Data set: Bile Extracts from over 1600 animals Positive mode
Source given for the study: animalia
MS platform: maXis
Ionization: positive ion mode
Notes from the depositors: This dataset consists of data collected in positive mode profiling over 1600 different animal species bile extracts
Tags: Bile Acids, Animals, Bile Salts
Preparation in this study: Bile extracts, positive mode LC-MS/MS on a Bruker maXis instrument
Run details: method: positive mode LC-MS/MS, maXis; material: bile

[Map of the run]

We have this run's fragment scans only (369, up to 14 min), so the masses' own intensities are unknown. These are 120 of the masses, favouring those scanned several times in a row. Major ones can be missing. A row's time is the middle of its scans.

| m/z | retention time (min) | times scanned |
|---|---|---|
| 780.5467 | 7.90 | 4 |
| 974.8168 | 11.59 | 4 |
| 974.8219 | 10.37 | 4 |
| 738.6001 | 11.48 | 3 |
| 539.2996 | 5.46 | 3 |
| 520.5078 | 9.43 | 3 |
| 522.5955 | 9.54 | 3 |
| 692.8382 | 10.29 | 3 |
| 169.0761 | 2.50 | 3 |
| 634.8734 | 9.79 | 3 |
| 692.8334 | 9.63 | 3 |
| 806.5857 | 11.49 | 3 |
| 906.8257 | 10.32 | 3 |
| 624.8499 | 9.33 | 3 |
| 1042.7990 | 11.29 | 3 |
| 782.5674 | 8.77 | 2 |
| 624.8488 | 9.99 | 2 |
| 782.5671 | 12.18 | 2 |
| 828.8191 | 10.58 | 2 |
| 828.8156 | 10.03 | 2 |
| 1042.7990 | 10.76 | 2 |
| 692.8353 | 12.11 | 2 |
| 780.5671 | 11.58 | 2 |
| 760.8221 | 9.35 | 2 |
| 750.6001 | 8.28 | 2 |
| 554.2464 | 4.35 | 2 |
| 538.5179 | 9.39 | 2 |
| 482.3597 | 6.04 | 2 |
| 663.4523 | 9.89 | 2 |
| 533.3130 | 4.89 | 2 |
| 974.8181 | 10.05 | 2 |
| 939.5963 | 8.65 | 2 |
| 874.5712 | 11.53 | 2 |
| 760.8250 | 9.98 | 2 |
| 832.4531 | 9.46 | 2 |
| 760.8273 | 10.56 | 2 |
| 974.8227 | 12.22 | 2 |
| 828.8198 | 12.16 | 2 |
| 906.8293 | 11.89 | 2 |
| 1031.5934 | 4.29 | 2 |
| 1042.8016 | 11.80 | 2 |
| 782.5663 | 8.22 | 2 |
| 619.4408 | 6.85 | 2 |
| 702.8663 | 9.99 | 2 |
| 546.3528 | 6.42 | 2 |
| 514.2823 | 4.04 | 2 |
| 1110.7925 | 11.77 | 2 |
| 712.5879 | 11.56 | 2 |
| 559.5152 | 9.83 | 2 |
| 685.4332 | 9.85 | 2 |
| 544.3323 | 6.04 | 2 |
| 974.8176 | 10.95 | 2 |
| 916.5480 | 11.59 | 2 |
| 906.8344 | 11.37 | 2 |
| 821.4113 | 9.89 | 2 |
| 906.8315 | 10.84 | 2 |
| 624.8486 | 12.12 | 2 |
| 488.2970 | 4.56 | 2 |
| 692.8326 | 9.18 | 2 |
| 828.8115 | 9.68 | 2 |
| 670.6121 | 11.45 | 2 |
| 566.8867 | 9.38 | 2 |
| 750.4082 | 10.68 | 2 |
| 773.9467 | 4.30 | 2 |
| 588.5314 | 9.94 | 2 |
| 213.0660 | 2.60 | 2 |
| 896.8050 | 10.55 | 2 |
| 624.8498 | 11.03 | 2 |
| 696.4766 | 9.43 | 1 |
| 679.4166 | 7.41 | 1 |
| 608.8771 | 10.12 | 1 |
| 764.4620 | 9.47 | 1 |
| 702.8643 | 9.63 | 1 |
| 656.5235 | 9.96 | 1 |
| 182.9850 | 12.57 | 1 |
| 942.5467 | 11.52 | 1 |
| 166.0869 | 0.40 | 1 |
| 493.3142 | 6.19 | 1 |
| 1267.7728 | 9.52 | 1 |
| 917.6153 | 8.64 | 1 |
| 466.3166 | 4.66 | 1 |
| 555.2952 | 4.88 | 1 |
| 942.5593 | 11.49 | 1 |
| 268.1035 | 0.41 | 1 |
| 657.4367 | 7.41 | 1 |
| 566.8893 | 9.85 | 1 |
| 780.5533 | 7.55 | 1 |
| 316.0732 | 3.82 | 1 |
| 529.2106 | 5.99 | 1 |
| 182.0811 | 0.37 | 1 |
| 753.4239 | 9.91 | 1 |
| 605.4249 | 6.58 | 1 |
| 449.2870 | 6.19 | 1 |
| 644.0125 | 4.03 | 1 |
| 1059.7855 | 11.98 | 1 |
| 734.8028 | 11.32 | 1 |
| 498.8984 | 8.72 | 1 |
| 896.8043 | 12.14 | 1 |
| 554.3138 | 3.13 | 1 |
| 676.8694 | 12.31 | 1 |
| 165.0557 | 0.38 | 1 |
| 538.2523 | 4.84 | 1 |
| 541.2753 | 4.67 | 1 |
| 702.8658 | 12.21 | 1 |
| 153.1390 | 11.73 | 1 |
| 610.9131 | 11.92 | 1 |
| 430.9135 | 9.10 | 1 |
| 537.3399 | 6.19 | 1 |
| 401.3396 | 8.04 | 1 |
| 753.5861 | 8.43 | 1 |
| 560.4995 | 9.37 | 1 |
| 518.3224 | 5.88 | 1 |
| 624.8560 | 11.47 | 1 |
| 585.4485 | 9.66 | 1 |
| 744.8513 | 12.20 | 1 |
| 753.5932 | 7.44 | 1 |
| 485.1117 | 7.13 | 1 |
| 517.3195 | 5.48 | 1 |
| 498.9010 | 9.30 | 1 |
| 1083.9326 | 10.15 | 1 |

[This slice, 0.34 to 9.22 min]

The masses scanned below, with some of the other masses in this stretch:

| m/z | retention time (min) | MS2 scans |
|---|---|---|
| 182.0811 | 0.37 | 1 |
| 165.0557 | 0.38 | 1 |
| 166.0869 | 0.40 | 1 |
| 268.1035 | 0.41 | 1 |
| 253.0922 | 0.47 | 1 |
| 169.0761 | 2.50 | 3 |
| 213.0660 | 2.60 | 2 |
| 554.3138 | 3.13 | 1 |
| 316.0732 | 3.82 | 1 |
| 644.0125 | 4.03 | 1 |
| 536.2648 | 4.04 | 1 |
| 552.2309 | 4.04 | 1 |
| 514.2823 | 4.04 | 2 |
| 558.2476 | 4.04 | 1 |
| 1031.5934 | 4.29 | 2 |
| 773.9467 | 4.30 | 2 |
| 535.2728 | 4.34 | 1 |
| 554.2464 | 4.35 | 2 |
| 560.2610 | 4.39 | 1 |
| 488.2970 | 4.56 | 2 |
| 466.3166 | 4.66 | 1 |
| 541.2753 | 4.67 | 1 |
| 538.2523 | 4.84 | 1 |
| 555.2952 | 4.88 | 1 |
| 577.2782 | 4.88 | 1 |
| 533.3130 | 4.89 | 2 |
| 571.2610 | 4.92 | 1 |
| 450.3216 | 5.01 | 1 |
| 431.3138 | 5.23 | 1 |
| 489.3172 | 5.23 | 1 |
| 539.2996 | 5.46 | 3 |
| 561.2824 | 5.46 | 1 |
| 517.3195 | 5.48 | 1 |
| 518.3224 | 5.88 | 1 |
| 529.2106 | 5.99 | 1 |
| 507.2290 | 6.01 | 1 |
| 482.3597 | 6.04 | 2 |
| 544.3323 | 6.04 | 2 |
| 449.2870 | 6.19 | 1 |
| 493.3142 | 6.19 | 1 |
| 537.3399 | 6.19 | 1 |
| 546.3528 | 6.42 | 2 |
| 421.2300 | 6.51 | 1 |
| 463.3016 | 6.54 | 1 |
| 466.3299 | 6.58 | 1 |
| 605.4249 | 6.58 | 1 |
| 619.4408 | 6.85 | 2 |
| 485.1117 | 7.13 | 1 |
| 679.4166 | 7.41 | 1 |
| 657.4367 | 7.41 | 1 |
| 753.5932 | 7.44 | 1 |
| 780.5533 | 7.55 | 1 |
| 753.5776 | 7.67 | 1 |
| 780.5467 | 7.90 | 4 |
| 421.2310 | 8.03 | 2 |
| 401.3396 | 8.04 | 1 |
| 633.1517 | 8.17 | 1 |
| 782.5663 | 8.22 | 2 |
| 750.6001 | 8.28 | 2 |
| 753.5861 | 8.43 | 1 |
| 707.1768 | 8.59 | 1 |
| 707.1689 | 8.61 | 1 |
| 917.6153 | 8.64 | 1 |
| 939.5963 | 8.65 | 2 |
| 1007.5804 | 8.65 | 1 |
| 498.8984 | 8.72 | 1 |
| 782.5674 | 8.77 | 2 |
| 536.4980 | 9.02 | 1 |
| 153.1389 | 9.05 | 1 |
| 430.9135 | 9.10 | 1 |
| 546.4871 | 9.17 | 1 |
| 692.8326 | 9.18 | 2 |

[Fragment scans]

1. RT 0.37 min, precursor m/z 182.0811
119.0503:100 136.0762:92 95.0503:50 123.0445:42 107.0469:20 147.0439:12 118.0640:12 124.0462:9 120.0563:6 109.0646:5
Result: [M+H]+ of C9H11NO3: Tyrosine, NC(Cc1ccc(O)cc1)C(=O)O.

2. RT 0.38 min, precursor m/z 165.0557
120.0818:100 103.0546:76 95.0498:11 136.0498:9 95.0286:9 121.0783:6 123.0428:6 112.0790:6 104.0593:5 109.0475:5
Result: Fragments with one fitting formula: 103.0546 C8H7+, 95.0498 C6H7O+. No formula scored well. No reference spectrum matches.

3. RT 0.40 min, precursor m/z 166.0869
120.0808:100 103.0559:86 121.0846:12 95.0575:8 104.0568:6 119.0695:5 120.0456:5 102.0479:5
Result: Ion C9H12NO2+, likely [M+H]+ of C9H11NO2; structure open. A better scan would help confirm this. Estimated probability 0.72.
Peak formulas, by exact mass:
  120.0808 C8H10N+ (loss of CH2O2)
Possible structures for C9H11NO2 [M+H]+ (probability):
  Phenylalanine, NC(Cc1ccccc1)C(=O)O (0.49)
  other (0.51)

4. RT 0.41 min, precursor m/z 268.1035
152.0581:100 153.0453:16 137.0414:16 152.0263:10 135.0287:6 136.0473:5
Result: Likely Adenosine, Nc1ncnc2c1ncn2C1OC(CO)C(O)C1O (C10H13N5O4, [M+H]+). A better scan would help confirm this. Estimated probability 0.77.
Peak formulas, by exact mass:
  152.0581 C7H8N2O2+•
Possible structures for C10H13N5O4 [M+H]+ (probability):
  Adenosine, Nc1ncnc2c1ncn2C1OC(CO)C(O)C1O (0.77)
  other (0.23)

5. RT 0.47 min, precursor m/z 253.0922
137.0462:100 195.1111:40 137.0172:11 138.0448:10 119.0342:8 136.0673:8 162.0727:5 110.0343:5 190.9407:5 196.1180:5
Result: [M+H]+ of C10H12N4O4; a weak lead is Deoxyinosine, O=c1[nH]cnc2c1ncn2C1CC(O)C(CO)O1 or something close to it. Estimated probability 0.60.
Peak formulas, by exact mass:
  137.0462 C5H5N4O+ (loss of C5H8O3)
  110.0343 C4H4N3O+ (loss of C6H9NO3)
Possible structures for C10H12N4O4 [M+H]+ (probability):
  Deoxyinosine, O=c1[nH]cnc2c1ncn2C1CC(O)C(CO)O1 (0.38)
  1-[4-hydroxy-5-(hydroxymethyl)oxolan-2-yl]-7H-purin-6-one, O=c1c2[nH]cnc2ncn1C1CC(O)C(CO)O1 (0.03)
  other (0.59)

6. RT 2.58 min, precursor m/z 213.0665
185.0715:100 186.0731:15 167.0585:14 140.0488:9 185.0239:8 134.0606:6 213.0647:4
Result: Ion C12H9N2O2+, likely [M+H]+ of C12H8N2O2; structure open. A better scan would help confirm this. Estimated probability 0.76.
Peak formulas, by exact mass:
  213.0647 precursor
  185.0715 C11H9N2O+ (loss of CO)
  140.0488 C10H6N+ (loss of C2H3NO2)
Possible structures for C12H8N2O2 [M+H]+ (probability):
  9H-beta-carboline-3-carboxylic acid, O=C(O)c1cc2c3ccccc3nc-2c[nH]1 (0.11)
  9H-pyrido[3,4-b]indole-3-carboxylic acid, O=C(O)c1cc2c(cn1)[nH]c1ccccc12 (0.04)
  other (0.85)

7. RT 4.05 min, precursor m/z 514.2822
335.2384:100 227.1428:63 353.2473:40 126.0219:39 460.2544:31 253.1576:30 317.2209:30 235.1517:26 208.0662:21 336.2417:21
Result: Tentatively 7-oxo-taurodeoxycholate, CC(CCC(=O)NCCS(=O)(=O)O)C1CCC2C3C(=O)CC4CC(O)CCC4(C)C3CC(O)C12C (C26H43NO7S, [M+H]+). Estimated probability 0.69.
Peak formulas, by exact mass:
  460.2544 C26H38NO4S+ (loss of 3 H2O)
  353.2473 C24H33O2+
  253.1576 C18H21O+
  235.1517 C15H23S+
  227.1428 C16H19O+
  126.0219 C2H8NO3S+
Possible structures for C26H43NO7S [M+H]+ (probability):
  7-oxo-taurodeoxycholate, CC(CCC(=O)NCCS(=O)(=O)O)C1CCC2C3C(=O)CC4CC(O)CCC4(C)C3CC(O)C12C (0.69)
  other (0.31)

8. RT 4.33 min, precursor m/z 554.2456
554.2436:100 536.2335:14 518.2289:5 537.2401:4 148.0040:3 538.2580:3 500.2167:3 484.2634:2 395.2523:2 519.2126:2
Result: Precursor loses H2O to 536.2335, 3 H2O to 500.2167. Formula candidates: C27H35F3N3O6+ 0.11. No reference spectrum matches.

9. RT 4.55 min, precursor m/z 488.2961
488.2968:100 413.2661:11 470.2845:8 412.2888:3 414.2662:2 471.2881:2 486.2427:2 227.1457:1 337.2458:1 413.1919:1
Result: Tentatively glycocholic acid, CC(CCC(=O)NCC(=O)O)C1CCC2C3C(O)CC4CC(O)CCC4(C)C3CC(O)C12C (C26H43NO6, [M+Na]+). Estimated probability 0.55.
Peak formulas, by exact mass:
  488.2968 precursor
  470.2845 C26H41NNaO5+ (loss of H2O)
  414.2662 C25H36NO4+
  413.2661 C24H38NaO4+ (loss of C2H5NO2)
Possible structures for C26H43NO6 [M+Na]+ (probability):
  glycocholic acid, CC(CCC(=O)NCC(=O)O)C1CCC2C3C(O)CC4CC(O)CCC4(C)C3CC(O)C12C (0.55)
  CC(CCC(=O)NCC(=O)O)C1CCC2C3CC(O)C4CC(O)CCC4(C)C3CC(O)C12C (0.04)
  other (0.41)

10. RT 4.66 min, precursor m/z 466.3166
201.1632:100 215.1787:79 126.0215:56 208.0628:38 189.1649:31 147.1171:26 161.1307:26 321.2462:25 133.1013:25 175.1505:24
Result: The ion is C26H44NO6+. A better scan would help confirm this.

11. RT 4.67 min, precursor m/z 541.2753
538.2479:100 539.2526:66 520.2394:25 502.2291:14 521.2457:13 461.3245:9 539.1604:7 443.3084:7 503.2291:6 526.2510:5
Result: Tentative composition C29H42NaO8+. Much of the strong signal is not assigned to this ion.

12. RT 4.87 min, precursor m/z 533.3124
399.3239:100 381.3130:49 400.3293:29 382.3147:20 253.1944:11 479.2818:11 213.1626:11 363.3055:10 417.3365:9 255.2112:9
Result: The ion is C27H49O8S+. Much of the strong signal is not assigned to this ion.

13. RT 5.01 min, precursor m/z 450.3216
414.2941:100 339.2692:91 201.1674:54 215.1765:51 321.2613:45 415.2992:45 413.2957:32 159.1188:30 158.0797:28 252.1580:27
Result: The ion is C26H44NO5+. A better scan would help confirm this.

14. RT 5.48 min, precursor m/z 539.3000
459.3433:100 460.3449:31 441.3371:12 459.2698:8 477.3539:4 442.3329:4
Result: Ion C27H48NaO7S+, likely [M+Na]+ of C27H48O7S; structure open. A better scan would help confirm this. Estimated probability 0.91.
Peak formulas, by exact mass:
  459.3433 C27H48NaO4+ (loss of SO3)
Possible structures for C27H48O7S [M+Na]+ (probability):
  CC(CO)CCCC(C)C1CCC2C3C(O)CC4C(O)C(OS(=O)(=O)O)CCC4(C)C3CCC12C (0.06)
  CC(C)C(CCC(C)C1CC(O)C2C3CC(O)C4CC(O)CCC4(C)C3CCC12C)OS(=O)(=O)O (0.06)
  other (0.88)

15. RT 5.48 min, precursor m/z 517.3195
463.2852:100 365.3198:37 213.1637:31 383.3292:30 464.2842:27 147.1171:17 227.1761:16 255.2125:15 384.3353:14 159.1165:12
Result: Appears at about the same time as scan 14, and the two masses fit one molecule, C27H48O7S, as [M+Na]+ there and [M+H]+ here. That would make the ion C27H49O7S+.
Peak formulas, by exact mass:
  463.2852 C27H43O4S+ (loss of 3 H2O)
  255.2125 C16H31S+
  213.1637 C16H21+
  159.1165 C12H15+
  147.1171 C11H15+

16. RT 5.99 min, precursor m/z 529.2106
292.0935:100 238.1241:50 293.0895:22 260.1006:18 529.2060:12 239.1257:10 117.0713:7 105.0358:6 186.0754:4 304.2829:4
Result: [M+Na]+ of C32H30N2O4: Asperphenamate, O=C(NC(COC(=O)C(Cc1ccccc1)NC(=O)c1ccccc1)Cc1ccccc1)c1ccccc1. Estimated probability 0.95.
Peak formulas, by exact mass:
  529.2060 precursor
  293.0895 C15H14N2NaO3+
  292.0935 C16H15NNaO3+
  260.1006 C13H17NaO4+•
  238.1241 C16H16NO+ (piece *CC(Cc1ccccc1)NC(=O)c1ccccc1)
  186.0754 C8H12NO4+
Possible structures for C32H30N2O4 [M+Na]+ (probability):
  Asperphenamate, O=C(NC(COC(=O)C(Cc1ccccc1)NC(=O)c1ccccc1)Cc1ccccc1)c1ccccc1 (0.95)
  other (0.05)

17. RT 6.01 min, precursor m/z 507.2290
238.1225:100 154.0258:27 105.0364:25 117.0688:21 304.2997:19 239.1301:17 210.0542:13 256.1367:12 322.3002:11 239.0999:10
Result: Elutes with scan 16, and the two masses fit one molecule, C32H30N2O4, as [M+Na]+ there and [M+H]+ here. Tentatively Asperphenamate, O=C(NC(COC(=O)C(Cc1ccccc1)NC(=O)c1ccccc1)Cc1ccccc1)c1ccccc1 (C32H30N2O4, [M+H]+). Estimated probability 0.51.
Peak formulas, by exact mass:
  239.1301 C16H17NO+•
  238.1225 C16H16NO+
  210.0542 C13H8NO2+
  154.0258 C7H6O4+•
  117.0688 C9H9+
Possible structures for C32H30N2O4 [M+H]+ (probability):
  Asperphenamate, O=C(NC(COC(=O)C(Cc1ccccc1)NC(=O)c1ccccc1)Cc1ccccc1)c1ccccc1 (0.51)
  other (0.49)

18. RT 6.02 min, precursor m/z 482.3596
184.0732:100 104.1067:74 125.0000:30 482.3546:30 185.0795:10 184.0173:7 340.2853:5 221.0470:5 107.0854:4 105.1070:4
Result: Likely the lipid LPC O-16:0 (C24H52NO6P, [M+H]+). Estimated probability 0.73.
Peak formulas, by exact mass:
  482.3546 precursor
  184.0732 C5H15NO4P+
  125.0000 C2H6O4P+
  107.0854 C8H11+
  104.1067 C5H14NO+

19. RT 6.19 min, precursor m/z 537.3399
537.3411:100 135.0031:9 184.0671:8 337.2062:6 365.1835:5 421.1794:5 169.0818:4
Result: Tentative composition C28H50NaO8+. This ion alone may not settle the call.

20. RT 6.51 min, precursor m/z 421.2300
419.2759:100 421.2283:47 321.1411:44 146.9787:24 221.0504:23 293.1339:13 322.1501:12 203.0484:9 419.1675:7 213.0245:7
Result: The ion is C18H39NaO7P+. A better scan would help confirm this.

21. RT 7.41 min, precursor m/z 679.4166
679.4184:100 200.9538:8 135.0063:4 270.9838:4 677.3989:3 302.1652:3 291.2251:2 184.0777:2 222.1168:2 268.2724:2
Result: Tentative composition C39H60NaO8+. A better scan would help confirm this.

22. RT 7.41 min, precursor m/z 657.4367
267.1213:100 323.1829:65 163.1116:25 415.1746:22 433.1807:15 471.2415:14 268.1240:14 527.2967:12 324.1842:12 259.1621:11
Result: Tentatively CC(C)(C)c1cc(CCC(=O)OCC(CO)(CO)COC(=O)CCc2cc(C(C)(C)C)c(O)c(C(C)(C)C)c2)cc(C(C)(C)C)c1O (C39H60O8, [M+H]+). Estimated probability 0.62.
Peak formulas, by exact mass:
  527.2967 C31H43O7+ (loss of C8H18O)
  415.1746 C23H27O7+
  323.1829 C18H27O5+
  267.1213 C14H19O5+
  163.1116 C11H15O+
Possible structures for C39H60O8 [M+H]+ (probability):
  CC(C)(C)c1cc(CCC(=O)OCC(CO)(CO)COC(=O)CCc2cc(C(C)(C)C)c(O)c(C(C)(C)C)c2)cc(C(C)(C)C)c1O (0.62)
  CC(C)(C)c1cc(CCC(=O)OCC(C)(COC(=O)CCc2cc(C(C)(C)C)c(O)c(C(C)(C)C)c2)C(O)O)cc(C(C)(C)C)c1O (0.07)
  other (0.31)

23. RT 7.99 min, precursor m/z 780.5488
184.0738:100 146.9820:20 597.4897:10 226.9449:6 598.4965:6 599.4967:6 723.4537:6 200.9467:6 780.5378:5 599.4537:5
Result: Ion C44H79NO8P+, likely [M+H]+ of C44H78NO8P; structure open. Estimated probability 0.90.
Peak formulas, by exact mass:
  184.0738 C5H15NO4P+

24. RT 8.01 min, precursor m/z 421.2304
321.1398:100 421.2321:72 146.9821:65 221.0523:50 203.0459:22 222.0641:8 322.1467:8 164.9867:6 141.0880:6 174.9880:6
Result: Ion C18H39NaO7P+, likely [M+Na]+ of C18H39O7P; structure open.

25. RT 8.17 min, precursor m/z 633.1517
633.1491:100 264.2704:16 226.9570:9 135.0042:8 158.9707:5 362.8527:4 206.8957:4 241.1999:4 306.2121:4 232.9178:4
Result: Reads as siloxane background ion. A better scan would help confirm this. Estimated probability 0.93.

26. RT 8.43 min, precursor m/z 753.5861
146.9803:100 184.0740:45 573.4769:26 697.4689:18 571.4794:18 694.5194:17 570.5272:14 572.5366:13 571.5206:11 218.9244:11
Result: Tentative composition C43H82N2O6P+.

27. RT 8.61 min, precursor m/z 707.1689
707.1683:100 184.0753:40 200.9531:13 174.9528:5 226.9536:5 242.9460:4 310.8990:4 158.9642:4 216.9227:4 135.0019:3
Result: Reads as siloxane background ion. A better scan would help confirm this. Estimated probability 0.93.

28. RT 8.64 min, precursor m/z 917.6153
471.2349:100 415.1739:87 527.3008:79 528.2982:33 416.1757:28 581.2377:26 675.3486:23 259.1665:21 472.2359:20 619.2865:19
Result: Tentatively CC(C)(C)c1cc(CCC(=O)OCC(CO)(COC(=O)CCc2cc(C(C)(C)C)c(O)c(C(C)(C)C)c2)COC(=O)CCc2cc(C(C)(C)C)c(O)c(C(C)(C)C)c2)cc(C(C)(C)C)c1O (C56H84O10, [M+H]+). A better scan would help confirm this. Estimated probability 0.66.
Peak formulas, by exact mass:
  675.3486 C40H51O9+
  619.2865 C36H43O9+
  581.2377 C32H37O10+
  527.3008 C31H43O7+
  471.2349 C27H35O7+
  415.1739 C23H27O7+
Possible structures for C56H84O10 [M+H]+ (probability):
  CC(C)(C)c1cc(CCC(=O)OCC(CO)(COC(=O)CCc2cc(C(C)(C)C)c(O)c(C(C)(C)C)c2)COC(=O)CCc2cc(C(C)(C)C)c(O)c(C(C)(C)C)c2)cc(C(C)(C)C)c1O (0.66)
  other (0.34)

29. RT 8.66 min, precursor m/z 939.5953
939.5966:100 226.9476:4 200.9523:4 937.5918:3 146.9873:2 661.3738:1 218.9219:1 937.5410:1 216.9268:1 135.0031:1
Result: Comes out with scan 28, and the two masses fit one molecule, C56H84O10, as [M+H]+ there and [M+Na]+ here. Without that clue: Tentative composition C49H89NaO13P+. A better scan would help confirm this.

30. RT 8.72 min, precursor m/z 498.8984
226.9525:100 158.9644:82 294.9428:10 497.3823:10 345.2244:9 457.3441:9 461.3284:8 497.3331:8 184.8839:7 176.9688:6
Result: Reads as salt cluster ion. Estimated probability 0.80.

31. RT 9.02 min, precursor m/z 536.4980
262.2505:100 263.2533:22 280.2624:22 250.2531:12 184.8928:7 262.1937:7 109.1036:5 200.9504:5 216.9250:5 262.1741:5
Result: Tentative composition C34H66NO3+. This ion alone may not settle the call.

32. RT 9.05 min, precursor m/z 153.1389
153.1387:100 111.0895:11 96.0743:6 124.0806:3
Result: Tentative composition C9H17N2+. A better scan would help confirm this.

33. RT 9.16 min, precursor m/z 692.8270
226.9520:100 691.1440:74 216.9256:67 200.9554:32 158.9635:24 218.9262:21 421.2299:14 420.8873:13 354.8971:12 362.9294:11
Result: Reads as inorganic or metal-containing ion. A better scan would help confirm this. Estimated probability 0.77.

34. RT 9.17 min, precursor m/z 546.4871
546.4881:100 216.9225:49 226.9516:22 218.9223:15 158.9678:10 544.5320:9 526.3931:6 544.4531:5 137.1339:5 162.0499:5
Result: Tentative composition C33H65NNaO3+. This ion alone may not settle the call.

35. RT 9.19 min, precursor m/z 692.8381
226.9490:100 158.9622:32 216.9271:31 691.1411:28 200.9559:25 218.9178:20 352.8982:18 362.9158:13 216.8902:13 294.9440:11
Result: Reads as inorganic or metal-containing ion. Estimated probability 0.80.

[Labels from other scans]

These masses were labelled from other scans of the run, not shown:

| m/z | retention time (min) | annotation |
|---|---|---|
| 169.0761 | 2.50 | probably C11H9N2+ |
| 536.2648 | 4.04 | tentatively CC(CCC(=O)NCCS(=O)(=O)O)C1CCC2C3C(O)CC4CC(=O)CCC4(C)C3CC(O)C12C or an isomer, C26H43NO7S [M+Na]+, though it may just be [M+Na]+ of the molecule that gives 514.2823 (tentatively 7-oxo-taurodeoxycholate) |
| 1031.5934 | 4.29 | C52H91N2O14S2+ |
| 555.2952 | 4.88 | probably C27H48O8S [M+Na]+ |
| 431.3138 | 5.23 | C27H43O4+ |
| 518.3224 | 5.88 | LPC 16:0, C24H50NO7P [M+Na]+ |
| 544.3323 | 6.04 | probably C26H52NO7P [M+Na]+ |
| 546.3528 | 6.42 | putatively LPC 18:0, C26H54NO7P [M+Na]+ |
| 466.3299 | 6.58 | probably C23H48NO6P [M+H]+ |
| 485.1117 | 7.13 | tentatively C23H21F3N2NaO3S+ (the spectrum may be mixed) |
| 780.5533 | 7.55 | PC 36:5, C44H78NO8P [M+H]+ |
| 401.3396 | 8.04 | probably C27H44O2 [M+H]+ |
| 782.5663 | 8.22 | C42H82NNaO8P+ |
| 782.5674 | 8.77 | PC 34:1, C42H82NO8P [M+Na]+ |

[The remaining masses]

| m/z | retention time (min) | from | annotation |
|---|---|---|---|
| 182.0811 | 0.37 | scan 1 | likely Tyrosine, C9H11NO3 [M+H]+ |
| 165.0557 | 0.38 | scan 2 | no label |
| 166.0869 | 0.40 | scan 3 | probably C9H11NO2 [M+H]+ |
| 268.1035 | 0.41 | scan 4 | likely Adenosine, C10H13N5O4 [M+H]+ |
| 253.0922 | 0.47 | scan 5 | tentatively Deoxyinosine or an isomer, C10H12N4O4 [M+H]+ |
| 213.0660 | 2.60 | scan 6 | probably C12H8N2O2 [M+H]+ |
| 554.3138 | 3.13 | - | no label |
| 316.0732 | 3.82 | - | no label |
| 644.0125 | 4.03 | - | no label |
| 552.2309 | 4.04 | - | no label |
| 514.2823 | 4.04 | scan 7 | tentatively 7-oxo-taurodeoxycholate, C26H43NO7S [M+H]+ |
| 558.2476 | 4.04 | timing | probably [M+2Na-H]+ of the molecule that gives 514.2823 (tentatively 7-oxo-taurodeoxycholate) |
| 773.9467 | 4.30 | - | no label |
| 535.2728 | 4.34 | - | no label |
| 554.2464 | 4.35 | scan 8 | no label |
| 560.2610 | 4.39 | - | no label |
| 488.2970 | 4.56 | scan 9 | tentatively glycocholic acid, C26H43NO6 [M+Na]+ |
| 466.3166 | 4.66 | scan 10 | probably C26H44NO6+ |
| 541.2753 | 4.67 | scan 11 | tentatively C29H42NaO8+ (the spectrum may be mixed) |
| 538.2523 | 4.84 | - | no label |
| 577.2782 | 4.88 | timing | probably [M+2Na-H]+ of the molecule that gives 555.2952 (C27H48O8S) |
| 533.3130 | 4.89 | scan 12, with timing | probably [M+H]+ of the molecule that gives 555.2952 (C27H48O8S) |
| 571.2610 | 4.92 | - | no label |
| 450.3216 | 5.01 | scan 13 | probably C26H44NO5+ |
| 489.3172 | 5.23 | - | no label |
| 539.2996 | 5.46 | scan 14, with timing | probably [M+Na]+ of the molecule that gives 517.3195 (C27H48O7S) |
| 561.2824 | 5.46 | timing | probably [M+2Na-H]+ of the molecule that gives 517.3195 (C27H48O7S) |
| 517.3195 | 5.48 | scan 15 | probably C27H48O7S [M+H]+ |
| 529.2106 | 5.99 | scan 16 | Asperphenamate, C32H30N2O4 [M+Na]+ |
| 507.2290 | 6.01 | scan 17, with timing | probably [M+H]+ of the molecule that gives 529.2106 (Asperphenamate) |
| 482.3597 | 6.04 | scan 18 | likely LPC O-16:0, C24H52NO6P [M+H]+ |
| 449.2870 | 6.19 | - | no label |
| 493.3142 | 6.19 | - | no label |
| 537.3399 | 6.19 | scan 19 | tentatively C28H50NaO8+ |
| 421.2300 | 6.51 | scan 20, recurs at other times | probably C18H39NaO7P+ (perhaps background, or a peak's tail) |
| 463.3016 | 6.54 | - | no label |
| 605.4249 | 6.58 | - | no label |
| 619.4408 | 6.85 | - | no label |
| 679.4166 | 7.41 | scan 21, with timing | probably [M+Na]+ of the molecule that gives 657.4367 (C39H60O8), usually a lab contaminant |
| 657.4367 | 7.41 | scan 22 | tentatively CC(C)(C)c1cc(CCC(=O)OCC(CO)(CO)COC(=O)CCc2cc(C(C)(C)C)c(O)c(C(C)(C)C)c2)cc(C(C)(C)C)c1O, C39H60O8 [M+H]+, usually a lab contaminant |
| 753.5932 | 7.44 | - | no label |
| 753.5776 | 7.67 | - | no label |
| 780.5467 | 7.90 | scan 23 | probably C44H78NO8P [M+H]+ |
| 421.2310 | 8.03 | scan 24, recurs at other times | probably C18H39O7P [M+Na]+ (perhaps background, or a peak's tail) |
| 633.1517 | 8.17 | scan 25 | probably a siloxane background ion |
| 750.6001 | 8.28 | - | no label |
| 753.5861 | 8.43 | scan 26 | tentatively C43H82N2O6P+ |
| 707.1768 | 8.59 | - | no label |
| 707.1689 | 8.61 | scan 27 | probably a siloxane background ion |
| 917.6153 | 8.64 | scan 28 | tentatively CC(C)(C)c1cc(CCC(=O)OCC(CO)(COC(=O)CCc2cc(C(C)(C)C)c(O)c(C(C)(C)C)c2)COC(=O)CCc2cc(C(C)(C)C)c(O)c(C(C)(C)C)c2)cc(C(C)(C)C)c1O, C56H84O10 [M+H]+, usually a lab contaminant |
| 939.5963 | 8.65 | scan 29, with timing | tentatively C49H89NaO13P+, though it may just be [M+Na]+ of the molecule that gives 917.6153 (C56H84O10), usually a lab contaminant |
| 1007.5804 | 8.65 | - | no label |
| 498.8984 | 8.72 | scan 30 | probably a salt cluster ion |
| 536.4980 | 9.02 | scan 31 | tentatively C34H66NO3+ |
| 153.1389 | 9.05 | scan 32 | tentatively C9H17N2+ |
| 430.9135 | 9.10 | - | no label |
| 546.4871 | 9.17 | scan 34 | tentatively C33H65NNaO3+ |
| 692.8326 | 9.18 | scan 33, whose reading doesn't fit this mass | no label |

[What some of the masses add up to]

- At 4.04 min, 2 masses probably come from one molecule, tentatively 7-oxo-taurodeoxycholate (C26H43NO7S): 514.2823 [M+H]+ and 558.2476 [M+2Na-H]+.
- At 4.88 min, 3 masses probably come from one molecule, C27H48O8S: 555.2952 [M+Na]+, 533.3130 [M+H]+ and 577.2782 [M+2Na-H]+.
- At 5.48 min, 3 masses probably come from one molecule, C27H48O7S: 517.3195 [M+H]+, 539.2996 [M+Na]+ and 561.2824 [M+2Na-H]+.
- At 5.99 min, 2 masses probably come from one molecule, Asperphenamate (C32H30N2O4): 529.2106 [M+Na]+ and 507.2290 [M+H]+.
- At 7.41 min, 2 masses probably come from one molecule, tentatively CC(C)(C)c1cc(CCC(=O)OCC(CO)(CO)COC(=O)CCc2cc(C(C)(C)C)c(O)c(C(C)(C)C)c2)cc(C(C)(C)C)c1O (C39H60O8), usually a lab contaminant: 657.4367 [M+H]+ and 679.4166 [M+Na]+.